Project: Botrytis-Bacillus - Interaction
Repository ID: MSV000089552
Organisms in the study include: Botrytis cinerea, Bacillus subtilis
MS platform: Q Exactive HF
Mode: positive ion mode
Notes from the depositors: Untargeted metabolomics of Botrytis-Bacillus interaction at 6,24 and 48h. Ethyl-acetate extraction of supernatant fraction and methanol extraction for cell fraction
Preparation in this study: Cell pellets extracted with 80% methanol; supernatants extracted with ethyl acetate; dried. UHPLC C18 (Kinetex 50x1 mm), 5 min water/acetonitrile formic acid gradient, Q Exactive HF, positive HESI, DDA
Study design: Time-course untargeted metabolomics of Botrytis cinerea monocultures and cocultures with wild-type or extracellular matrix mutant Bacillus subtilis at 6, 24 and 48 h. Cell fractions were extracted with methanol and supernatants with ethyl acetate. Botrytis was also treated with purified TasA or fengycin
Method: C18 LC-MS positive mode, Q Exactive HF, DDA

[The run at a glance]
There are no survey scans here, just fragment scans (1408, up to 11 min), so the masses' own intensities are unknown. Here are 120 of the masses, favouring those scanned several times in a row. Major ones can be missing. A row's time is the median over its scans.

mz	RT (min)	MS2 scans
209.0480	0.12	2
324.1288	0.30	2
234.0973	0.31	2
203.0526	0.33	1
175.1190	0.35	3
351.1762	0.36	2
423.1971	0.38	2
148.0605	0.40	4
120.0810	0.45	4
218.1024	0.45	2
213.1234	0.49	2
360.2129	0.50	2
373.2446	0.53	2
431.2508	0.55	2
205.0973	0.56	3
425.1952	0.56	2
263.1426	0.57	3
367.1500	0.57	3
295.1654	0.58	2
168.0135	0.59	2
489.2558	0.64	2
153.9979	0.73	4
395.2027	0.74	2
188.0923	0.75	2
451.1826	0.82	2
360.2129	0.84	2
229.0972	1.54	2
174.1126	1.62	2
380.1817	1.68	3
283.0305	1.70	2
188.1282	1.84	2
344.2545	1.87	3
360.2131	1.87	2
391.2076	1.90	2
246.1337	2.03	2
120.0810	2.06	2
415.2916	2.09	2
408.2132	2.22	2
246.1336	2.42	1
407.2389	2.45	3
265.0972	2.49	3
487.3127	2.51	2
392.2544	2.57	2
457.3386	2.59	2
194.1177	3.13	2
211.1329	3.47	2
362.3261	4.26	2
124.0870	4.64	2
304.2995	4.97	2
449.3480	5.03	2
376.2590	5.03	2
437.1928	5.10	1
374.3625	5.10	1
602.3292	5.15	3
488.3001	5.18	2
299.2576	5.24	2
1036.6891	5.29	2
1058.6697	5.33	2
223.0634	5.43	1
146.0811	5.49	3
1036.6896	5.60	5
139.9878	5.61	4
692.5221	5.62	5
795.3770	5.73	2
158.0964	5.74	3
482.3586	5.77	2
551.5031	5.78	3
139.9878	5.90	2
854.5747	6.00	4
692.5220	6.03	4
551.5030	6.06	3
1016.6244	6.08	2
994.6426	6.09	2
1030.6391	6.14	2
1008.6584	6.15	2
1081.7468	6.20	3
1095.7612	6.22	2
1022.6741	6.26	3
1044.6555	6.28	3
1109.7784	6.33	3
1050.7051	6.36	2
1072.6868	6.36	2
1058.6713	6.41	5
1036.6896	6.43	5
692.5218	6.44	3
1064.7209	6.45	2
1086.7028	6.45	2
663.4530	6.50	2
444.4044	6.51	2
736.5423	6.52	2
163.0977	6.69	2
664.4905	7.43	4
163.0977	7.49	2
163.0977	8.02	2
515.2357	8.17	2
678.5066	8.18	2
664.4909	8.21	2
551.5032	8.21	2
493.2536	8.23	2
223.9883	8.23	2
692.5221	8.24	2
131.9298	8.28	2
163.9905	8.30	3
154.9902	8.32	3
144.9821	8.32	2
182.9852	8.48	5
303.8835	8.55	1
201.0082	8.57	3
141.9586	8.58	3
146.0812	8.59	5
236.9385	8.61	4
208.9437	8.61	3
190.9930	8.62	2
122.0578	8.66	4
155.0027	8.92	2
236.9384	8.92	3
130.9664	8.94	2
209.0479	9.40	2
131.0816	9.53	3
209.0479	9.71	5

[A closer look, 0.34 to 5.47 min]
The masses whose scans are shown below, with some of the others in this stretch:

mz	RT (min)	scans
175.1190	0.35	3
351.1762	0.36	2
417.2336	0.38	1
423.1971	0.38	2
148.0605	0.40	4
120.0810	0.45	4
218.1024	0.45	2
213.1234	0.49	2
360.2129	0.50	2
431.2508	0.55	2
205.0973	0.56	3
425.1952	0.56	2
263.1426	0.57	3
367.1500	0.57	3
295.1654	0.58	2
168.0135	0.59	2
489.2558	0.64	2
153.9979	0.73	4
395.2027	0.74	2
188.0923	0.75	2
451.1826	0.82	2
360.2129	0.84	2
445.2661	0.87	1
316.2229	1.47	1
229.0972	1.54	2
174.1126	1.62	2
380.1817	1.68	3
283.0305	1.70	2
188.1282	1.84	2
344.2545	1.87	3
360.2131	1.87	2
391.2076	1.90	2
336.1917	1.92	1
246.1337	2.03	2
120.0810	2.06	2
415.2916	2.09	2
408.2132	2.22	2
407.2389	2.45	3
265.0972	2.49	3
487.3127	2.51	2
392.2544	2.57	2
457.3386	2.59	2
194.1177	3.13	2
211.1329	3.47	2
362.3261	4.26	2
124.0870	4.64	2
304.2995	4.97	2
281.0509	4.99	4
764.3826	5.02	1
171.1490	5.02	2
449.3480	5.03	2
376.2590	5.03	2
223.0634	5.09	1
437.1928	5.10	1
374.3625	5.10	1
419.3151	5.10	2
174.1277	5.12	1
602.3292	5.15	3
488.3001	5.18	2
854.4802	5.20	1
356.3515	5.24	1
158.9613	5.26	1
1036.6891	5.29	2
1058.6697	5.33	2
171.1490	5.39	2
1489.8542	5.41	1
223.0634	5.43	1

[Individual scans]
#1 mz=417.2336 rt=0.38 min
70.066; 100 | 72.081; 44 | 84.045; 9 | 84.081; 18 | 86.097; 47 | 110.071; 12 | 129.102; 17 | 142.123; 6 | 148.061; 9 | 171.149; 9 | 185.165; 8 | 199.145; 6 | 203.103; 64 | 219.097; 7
Formula candidates: C18H33N4O7+ 0.11. By mass alone: 148.061 C5H10NO4+, 142.123 C8H16NO+, 129.102 C6H13N2O+, 110.071 C5H8N3+, 86.097 C5H12N+, 84.081 C5H10N+, 84.045 C4H6NO+, 72.081 C4H10N+, 70.066 C4H8N+. Possible markers: 86.097 (leucine or isoleucine immonium), 84.081 (lysine or pipecolate immonium), 70.066 (proline immonium).

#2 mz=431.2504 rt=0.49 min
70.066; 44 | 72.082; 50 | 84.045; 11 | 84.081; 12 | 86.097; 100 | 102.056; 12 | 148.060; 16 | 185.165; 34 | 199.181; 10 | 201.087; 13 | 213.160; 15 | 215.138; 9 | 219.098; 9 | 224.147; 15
Tentatively CCC(C)C(N)C(=O)NC(C)C(=O)NC(C(=O)NC(CCC(=O)O)C(=O)O)C(C)C or a related isomer (C19H34N4O7, [M+H]+).
Peak formulas, by exact mass:
70.066 = C4H8N+
72.082 = C4H10N+
84.045 = C4H6NO+
84.081 = C5H10N+
86.097 = C5H12N+
102.056 = C4H8NO2+
148.060 = C5H10NO4+
185.165 = C10H21N2O+
199.181 = C11H23N2O+
201.087 = C8H13N2O4+
213.160 = C11H21N2O2+
219.098 = C8H15N2O5+

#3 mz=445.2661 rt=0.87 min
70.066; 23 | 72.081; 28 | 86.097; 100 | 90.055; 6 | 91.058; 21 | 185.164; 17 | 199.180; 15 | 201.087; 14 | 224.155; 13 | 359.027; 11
Ion C20H37N4O7+, likely [M+H]+ of C20H36N4O7; structure open. A better scan would help confirm this.
Peak formulas, by exact mass:
70.066 = C4H8N+
72.081 = C4H10N+
86.097 = C5H12N+
90.055 = C3H8NO2+
185.164 = C10H21N2O+
199.180 = C11H23N2O+
201.087 = C8H13N2O4+

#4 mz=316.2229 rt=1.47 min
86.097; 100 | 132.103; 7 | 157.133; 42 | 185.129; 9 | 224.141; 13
Ion formula probably C15H30N3O4+.
Candidates for C15H29N3O4 [M+H]+, with the chance of each:
Leu-Ala-Leu, CC(C)CC(N)C(=O)NC(C)C(=O)NC(CC(C)C)C(=O)O (23%)
Ala-Ile-Ile, CCC(C)C(NC(=O)C(NC(=O)C(C)N)C(C)CC)C(=O)O (7%)
Ile-Ala-Ile, CCC(C)C(N)C(=O)NC(C)C(=O)NC(C(=O)O)C(C)CC (5%)
Ala-Leu-Ile, CCC(C)C(NC(=O)C(CC(C)C)NC(=O)C(C)N)C(=O)O (4%)
other (61%)
Peak formulas, by exact mass:
86.097 = C5H12N+
132.103 = C6H14NO2+
157.133 = C8H17N2O+
185.129 = C9H17N2O2+
224.141 = C13H20O3+•

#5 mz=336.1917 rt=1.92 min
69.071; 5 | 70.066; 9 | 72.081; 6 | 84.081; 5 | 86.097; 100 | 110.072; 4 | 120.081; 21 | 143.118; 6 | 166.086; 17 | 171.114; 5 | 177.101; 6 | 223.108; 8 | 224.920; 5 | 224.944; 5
Tentatively Ile-Gly-Phe, CCC(C)C(N)C(=O)NCC(=O)NC(Cc1ccccc1)C(=O)O or a related isomer (C17H25N3O4, [M+H]+).
Peak formulas, by exact mass:
69.071 = C5H9+
70.066 = C4H8N+
72.081 = C4H10N+
84.081 = C5H10N+
86.097 = C5H12N+
120.081 = C8H10N+
143.118 = C7H15N2O+
166.086 = C9H12NO2+
171.114 = C8H15N2O2+
223.108 = C11H15N2O3+

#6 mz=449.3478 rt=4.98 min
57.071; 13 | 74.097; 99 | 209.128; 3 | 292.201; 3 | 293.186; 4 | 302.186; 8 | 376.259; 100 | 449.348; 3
Formula candidates: C25H45N4O3+ 0.53. If right, neutral C25H44N4O3, [M+H]+. If C25H45N4O3+: assigned product ions: 376.259 C21H34N3O3+, 293.186 C16H25N2O3+, 74.097 C4H12N+, 57.071 C4H9+.

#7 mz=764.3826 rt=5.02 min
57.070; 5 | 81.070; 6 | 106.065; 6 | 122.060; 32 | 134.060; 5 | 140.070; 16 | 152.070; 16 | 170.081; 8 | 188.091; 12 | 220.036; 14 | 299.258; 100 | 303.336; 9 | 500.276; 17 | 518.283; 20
By mass alone: 122.060 C7H8NO+, 106.065 C7H8N+, 81.070 C6H9+.

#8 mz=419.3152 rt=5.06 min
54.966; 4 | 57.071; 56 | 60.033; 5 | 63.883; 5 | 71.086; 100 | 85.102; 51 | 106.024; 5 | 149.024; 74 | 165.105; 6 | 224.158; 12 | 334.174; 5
Ion C26H43O4+, likely [M+H]+ of C26H42O4; structure open.
Peak formulas, by exact mass:
57.071 = C4H9+
71.086 = C5H11+
85.102 = C6H13+
149.024 = C8H5O3+

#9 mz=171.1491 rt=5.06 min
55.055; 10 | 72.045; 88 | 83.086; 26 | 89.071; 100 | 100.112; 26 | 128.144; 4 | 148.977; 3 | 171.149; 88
Ion C9H19N2O+, likely [M+H]+ of C9H18N2O; structure open.
Candidates for C9H18N2O [M+H]+, with the chance of each:
3-Cyclohexyl-1,1-dimethylurea, CN(C)C(=O)NC1CCCCC1 (28%)
other (72%)
Peak formulas, by exact mass:
55.055 = C4H7+
72.045 = C3H6NO+ (C6H13N lost)
83.086 = C6H11+ (C3H8N2O lost)
89.071 = C3H9N2O+ (C6H10 lost)
100.112 = C6H14N+ (C3H5NO lost)
171.149 = C9H19N2O+ (precursor)

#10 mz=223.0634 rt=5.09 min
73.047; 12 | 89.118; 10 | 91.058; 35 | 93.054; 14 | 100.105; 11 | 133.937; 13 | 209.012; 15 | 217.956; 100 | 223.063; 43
Reads as metal adduct ion. A better scan would help confirm this.

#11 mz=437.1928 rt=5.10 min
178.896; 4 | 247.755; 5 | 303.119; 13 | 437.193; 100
Ion formula probably C24H30NaO6+. A better scan would help confirm this.

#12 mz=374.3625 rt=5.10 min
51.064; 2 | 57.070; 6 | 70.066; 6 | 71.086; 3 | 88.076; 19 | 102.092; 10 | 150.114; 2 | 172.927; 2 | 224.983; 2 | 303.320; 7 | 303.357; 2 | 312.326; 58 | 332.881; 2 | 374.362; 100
Tentatively 2-[hexadecyl-[2-(2-hydroxyethoxy)ethyl]amino]ethanol, CCCCCCCCCCCCCCCCN(CCO)CCOCCO or a related isomer (C22H47NO3, [M+H]+).
Peak formulas, by exact mass:
57.070 = C4H9+
70.066 = C4H8N+
71.086 = C5H11+
88.076 = C4H10NO+
102.092 = C5H12NO+
312.326 = C20H42NO+ (C2H6O2 lost)
374.362 = C22H48NO3+ (precursor)

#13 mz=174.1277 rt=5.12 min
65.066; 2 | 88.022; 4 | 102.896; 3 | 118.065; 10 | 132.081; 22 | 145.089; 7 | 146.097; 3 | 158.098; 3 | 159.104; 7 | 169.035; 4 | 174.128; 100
[M+H]+ of C12H15N; best candidate, uncertain: 2,2,4-Trimethyl-1,2-dihydroquinoline, CC1=CC(C)(C)Nc2ccccc21. Class: Quinolines and derivatives.
Candidates for C12H15N [M+H]+, with the chance of each:
2,2,4-Trimethyl-1,2-dihydroquinoline, CC1=CC(C)(C)Nc2ccccc21 (65%)
other (35%)
Peak formulas, by exact mass:
118.065 = C8H8N+ (C4H8 lost)
132.081 = C9H10N+ (C3H6 lost)
145.089 = C10H11N+•
146.097 = C10H12N+ (C2H4 lost)
158.098 = C11H12N+ (CH4 lost)
159.104 = C11H13N+•
174.128 = C12H16N+ (precursor)

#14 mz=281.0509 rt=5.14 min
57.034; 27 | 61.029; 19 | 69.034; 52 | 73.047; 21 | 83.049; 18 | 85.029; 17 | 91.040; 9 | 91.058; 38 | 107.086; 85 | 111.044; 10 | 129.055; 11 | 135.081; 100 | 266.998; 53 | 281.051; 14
Reads as siloxane background ion. A better scan would help confirm this.

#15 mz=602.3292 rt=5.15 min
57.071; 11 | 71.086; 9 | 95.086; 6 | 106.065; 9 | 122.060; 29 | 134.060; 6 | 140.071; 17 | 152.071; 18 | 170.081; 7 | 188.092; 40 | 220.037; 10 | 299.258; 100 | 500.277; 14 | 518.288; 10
Formula candidates: C26H53NO12P+ 0.35; C31H49NNaO9+ 0.09. By mass alone: 152.071 C8H10NO2+, 140.071 C7H10NO2+, 122.060 C7H8NO+, 106.065 C7H8N+, 95.086 C7H11+, 71.086 C5H11+, 57.071 C4H9+.

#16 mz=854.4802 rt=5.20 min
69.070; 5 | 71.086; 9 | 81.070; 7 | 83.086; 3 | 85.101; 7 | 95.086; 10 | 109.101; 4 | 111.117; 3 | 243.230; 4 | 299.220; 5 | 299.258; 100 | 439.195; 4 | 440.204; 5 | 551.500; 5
By mass alone: 95.086 C7H11+, 85.101 C6H13+, 81.070 C6H9+, 71.086 C5H11+.

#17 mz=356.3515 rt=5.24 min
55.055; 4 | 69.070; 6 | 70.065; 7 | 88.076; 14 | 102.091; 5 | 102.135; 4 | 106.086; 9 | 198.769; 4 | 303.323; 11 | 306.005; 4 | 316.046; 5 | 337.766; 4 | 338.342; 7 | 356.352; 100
Ion C22H46NO2+, likely [M+H]+ of C22H45NO2; structure open.
Candidates for C22H45NO2 [M+H]+, with the chance of each:
n-oleyldiethanolamine, CCCCCCCCC=CCCCCCCCCN(CCO)CCO (29%)
other (71%)
Peak formulas, by exact mass:
55.055 = C4H7+
69.070 = C5H9+
70.065 = C4H8N+
88.076 = C4H10NO+
102.091 = C5H12NO+
106.086 = C4H12NO2+
338.342 = C22H44NO+ (H2O lost)
356.352 = C22H46NO2+ (precursor)

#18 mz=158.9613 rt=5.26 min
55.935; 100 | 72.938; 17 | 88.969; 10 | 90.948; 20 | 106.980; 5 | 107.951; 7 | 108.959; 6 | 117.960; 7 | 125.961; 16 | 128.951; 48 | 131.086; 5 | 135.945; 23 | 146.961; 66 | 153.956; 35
Reads as salt cluster ion.

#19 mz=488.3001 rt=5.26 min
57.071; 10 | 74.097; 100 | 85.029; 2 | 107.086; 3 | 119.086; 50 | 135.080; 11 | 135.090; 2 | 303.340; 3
Ion formula probably C28H42NO6+. A better scan would help confirm this.
Peak formulas, by exact mass:
57.071 = C4H9+
74.097 = C4H12N+
119.086 = C9H11+
135.080 = C9H11O+

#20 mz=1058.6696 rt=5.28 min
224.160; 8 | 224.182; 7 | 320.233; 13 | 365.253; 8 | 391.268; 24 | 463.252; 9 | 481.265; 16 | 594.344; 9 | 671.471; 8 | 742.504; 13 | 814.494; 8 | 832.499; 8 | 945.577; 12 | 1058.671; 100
Ion C53H93N7NaO13+, likely [M+Na]+ of C53H93N7O13; structure open.
Peak formulas, by exact mass:
945.577 = C48H82N4NaO13+
1058.671 = C53H93N7NaO13+ (precursor)

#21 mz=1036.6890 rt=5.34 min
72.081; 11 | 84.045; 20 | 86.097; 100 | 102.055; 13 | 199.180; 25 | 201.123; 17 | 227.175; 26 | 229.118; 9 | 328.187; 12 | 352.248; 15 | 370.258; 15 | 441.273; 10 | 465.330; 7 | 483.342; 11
Comes out with scan 20, and together they fit one molecule, C53H93N7O13, as [M+Na]+ there and [M+H]+ here. So this ion is probably C53H94N7O13+.
Peak formulas, by exact mass:
72.081 = C4H10N+
84.045 = C4H6NO+
86.097 = C5H12N+
102.055 = C4H8NO2+
199.180 = C11H23N2O+
201.123 = C9H17N2O3+
227.175 = C12H23N2O2+
229.118 = C10H17N2O4+
328.187 = C15H26N3O5+
352.248 = C20H34NO4+
370.258 = C20H36NO5+
465.330 = C21H45N4O7+

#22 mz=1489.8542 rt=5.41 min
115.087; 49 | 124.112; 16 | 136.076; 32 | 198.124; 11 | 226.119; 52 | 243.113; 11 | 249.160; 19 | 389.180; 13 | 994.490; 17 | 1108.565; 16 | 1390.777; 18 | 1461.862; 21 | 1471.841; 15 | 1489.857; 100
Tentatively SNA-60-367-23, CCC(C)C1NC(=O)C(Cc2ccc(O)cc2)NC(=O)C(CCC(N)=O)NC(=O)C2CCCN2C(=O)C(C(C)C)NC(=O)C(CCC(=O)O)NC(=O)C(C(C)O)NC(=O)C(NC(=O)C(CCCN)NC(=O)C(CCC(=O)O)NC(=O)CCCCCCCCCCCCCC(C)C)Cc2ccc(cc2)OC1=O or a related isomer (C75H116N12O19, [M+H]+). Class: Peptidomimetics.
Candidates for C75H116N12O19 [M+H]+, with the chance of each:
SNA-60-367-23, CCC(C)C1NC(=O)C(Cc2ccc(O)cc2)NC(=O)C(CCC(N)=O)NC(=O)C2CCCN2C(=O)C(C(C)C)NC(=O)C(CCC(=O)O)NC(=O)C(C(C)O)NC(=O)C(NC(=O)C(CCCN)NC(=O)C(CCC(=O)O)NC(=O)CCCCCCCCCCCCCC(C)C)Cc2ccc(cc2)OC1=O (23%)
SNA-60-367-21, CCC(C)CCCCCCCCCCCCC(=O)NC(CCC(=O)O)C(=O)NC(CCCN)C(=O)NC1Cc2ccc(cc2)OC(=O)C(C(C)CC)NC(=O)C(Cc2ccc(O)cc2)NC(=O)C(CCC(N)=O)NC(=O)C2CCCN2C(=O)C(C(C)C)NC(=O)C(CCC(=O)O)NC(=O)C(C(C)O)NC1=O (15%)
other (62%)
Peak formulas, by exact mass:
115.087 = C5H11N2O+
124.112 = C8H14N+
136.076 = C8H10NO+
198.124 = C9H16N3O2+
226.119 = C10H16N3O3+
243.113 = C14H15N2O2+
249.160 = C14H21N2O2+
1390.777 = C71H108N9O19+ (C4H9N3 lost)
1461.862 = C74H117N12O18+ (CO lost)
1489.857 = C75H117N12O19+ (precursor)

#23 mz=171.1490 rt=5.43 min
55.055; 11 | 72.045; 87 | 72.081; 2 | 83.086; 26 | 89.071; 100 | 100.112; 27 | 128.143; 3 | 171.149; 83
Ion C9H19N2O+, likely [M+H]+ of C9H18N2O; structure open.
Candidates for C9H18N2O [M+H]+, with the chance of each:
3-Cyclohexyl-1,1-dimethylurea, CN(C)C(=O)NC1CCCCC1 (28%)
other (72%)
Peak formulas, by exact mass:
55.055 = C4H7+
72.045 = C3H6NO+ (C6H13N lost)
83.086 = C6H11+ (C3H8N2O lost)
89.071 = C3H9N2O+ (C6H10 lost)
100.112 = C6H14N+ (C3H5NO lost)
171.149 = C9H19N2O+ (precursor)

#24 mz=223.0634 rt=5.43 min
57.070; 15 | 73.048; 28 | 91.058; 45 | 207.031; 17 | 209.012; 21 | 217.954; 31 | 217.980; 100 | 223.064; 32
Reads as metal adduct ion. A better scan would help confirm this.

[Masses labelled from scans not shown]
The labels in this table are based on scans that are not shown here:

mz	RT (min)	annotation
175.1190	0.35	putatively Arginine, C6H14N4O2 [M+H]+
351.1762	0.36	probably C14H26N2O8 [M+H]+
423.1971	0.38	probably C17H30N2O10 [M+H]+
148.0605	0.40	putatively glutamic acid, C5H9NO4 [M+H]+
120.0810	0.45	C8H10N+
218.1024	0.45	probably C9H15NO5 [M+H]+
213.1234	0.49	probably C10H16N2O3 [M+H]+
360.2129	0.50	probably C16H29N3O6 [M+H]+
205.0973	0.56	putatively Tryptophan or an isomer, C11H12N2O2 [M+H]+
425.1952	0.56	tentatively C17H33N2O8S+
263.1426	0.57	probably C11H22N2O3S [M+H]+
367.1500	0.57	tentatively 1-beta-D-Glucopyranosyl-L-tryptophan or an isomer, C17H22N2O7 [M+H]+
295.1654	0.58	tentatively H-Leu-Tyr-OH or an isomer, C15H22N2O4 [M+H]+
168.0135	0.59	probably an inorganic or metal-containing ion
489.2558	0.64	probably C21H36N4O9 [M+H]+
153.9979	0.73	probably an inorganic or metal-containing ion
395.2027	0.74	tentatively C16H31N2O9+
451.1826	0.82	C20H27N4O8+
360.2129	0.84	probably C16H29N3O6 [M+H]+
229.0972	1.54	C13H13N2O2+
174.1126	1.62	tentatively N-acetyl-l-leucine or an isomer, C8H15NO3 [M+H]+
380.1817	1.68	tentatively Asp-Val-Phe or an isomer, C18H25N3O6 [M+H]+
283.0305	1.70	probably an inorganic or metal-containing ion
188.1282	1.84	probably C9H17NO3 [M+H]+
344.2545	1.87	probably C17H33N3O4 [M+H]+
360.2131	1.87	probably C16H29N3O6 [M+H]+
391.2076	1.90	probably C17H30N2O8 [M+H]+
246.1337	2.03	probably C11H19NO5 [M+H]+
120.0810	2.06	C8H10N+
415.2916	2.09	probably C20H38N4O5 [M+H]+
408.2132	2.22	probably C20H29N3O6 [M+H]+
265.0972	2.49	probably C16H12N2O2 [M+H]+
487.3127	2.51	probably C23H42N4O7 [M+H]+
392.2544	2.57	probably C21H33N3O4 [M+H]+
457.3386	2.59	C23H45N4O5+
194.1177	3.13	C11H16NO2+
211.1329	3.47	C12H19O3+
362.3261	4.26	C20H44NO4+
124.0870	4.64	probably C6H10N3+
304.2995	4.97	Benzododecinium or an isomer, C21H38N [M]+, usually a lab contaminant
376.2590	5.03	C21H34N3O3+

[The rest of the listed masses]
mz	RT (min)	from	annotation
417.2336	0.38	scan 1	not assigned
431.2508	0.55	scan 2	tentatively CCC(C)C(N)C(=O)NC(C)C(=O)NC(C(=O)NC(CCC(=O)O)C(=O)O)C(C)C or an isomer, C19H34N4O7 [M+H]+
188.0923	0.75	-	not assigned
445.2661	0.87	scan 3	probably C20H36N4O7 [M+H]+
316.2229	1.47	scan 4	tentatively C15H30N3O4+
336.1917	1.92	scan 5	tentatively Ile-Gly-Phe or an isomer, C17H25N3O4 [M+H]+
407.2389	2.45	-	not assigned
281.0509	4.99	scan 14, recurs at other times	probably a siloxane background ion (perhaps background, or a peak's tail)
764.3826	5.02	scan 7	not assigned
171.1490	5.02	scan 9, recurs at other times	probably C9H18N2O [M+H]+ (perhaps background, or a peak's tail)
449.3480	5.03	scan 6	not assigned
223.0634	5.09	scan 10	probably a metal adduct ion
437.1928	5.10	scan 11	tentatively C24H30NaO6+
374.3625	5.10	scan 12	tentatively 2-[hexadecyl-[2-(2-hydroxyethoxy)ethyl]amino]ethanol or an isomer, C22H47NO3 [M+H]+, usually a lab contaminant
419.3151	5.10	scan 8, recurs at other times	probably C26H42O4 [M+H]+ (perhaps background, or a peak's tail)
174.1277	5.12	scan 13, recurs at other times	tentatively 2,2,4-Trimethyl-1,2-dihydroquinoline, C12H15N [M+H]+, usually a lab contaminant (perhaps background, or a peak's tail)
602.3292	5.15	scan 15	not assigned
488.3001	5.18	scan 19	tentatively C28H42NO6+
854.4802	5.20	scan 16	not assigned
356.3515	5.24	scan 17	probably C22H45NO2 [M+H]+
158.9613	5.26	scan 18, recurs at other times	probably a salt cluster ion (perhaps background, or a peak's tail)
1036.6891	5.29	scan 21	probably C53H93N7O13 [M+H]+
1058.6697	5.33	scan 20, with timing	probably [M+Na]+ of the molecule that gives 1036.6891 (C53H93N7O13)
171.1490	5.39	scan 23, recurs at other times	probably C9H18N2O [M+H]+ (perhaps background, or a peak's tail)
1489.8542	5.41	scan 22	tentatively SNA-60-367-23 or an isomer, C75H116N12O19 [M+H]+
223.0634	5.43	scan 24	probably a metal adduct ion

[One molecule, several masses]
- At 5.29 min, 2 masses probably come from one molecule, C53H93N7O13: 1036.6891 [M+H]+ and 1058.6697 [M+Na]+.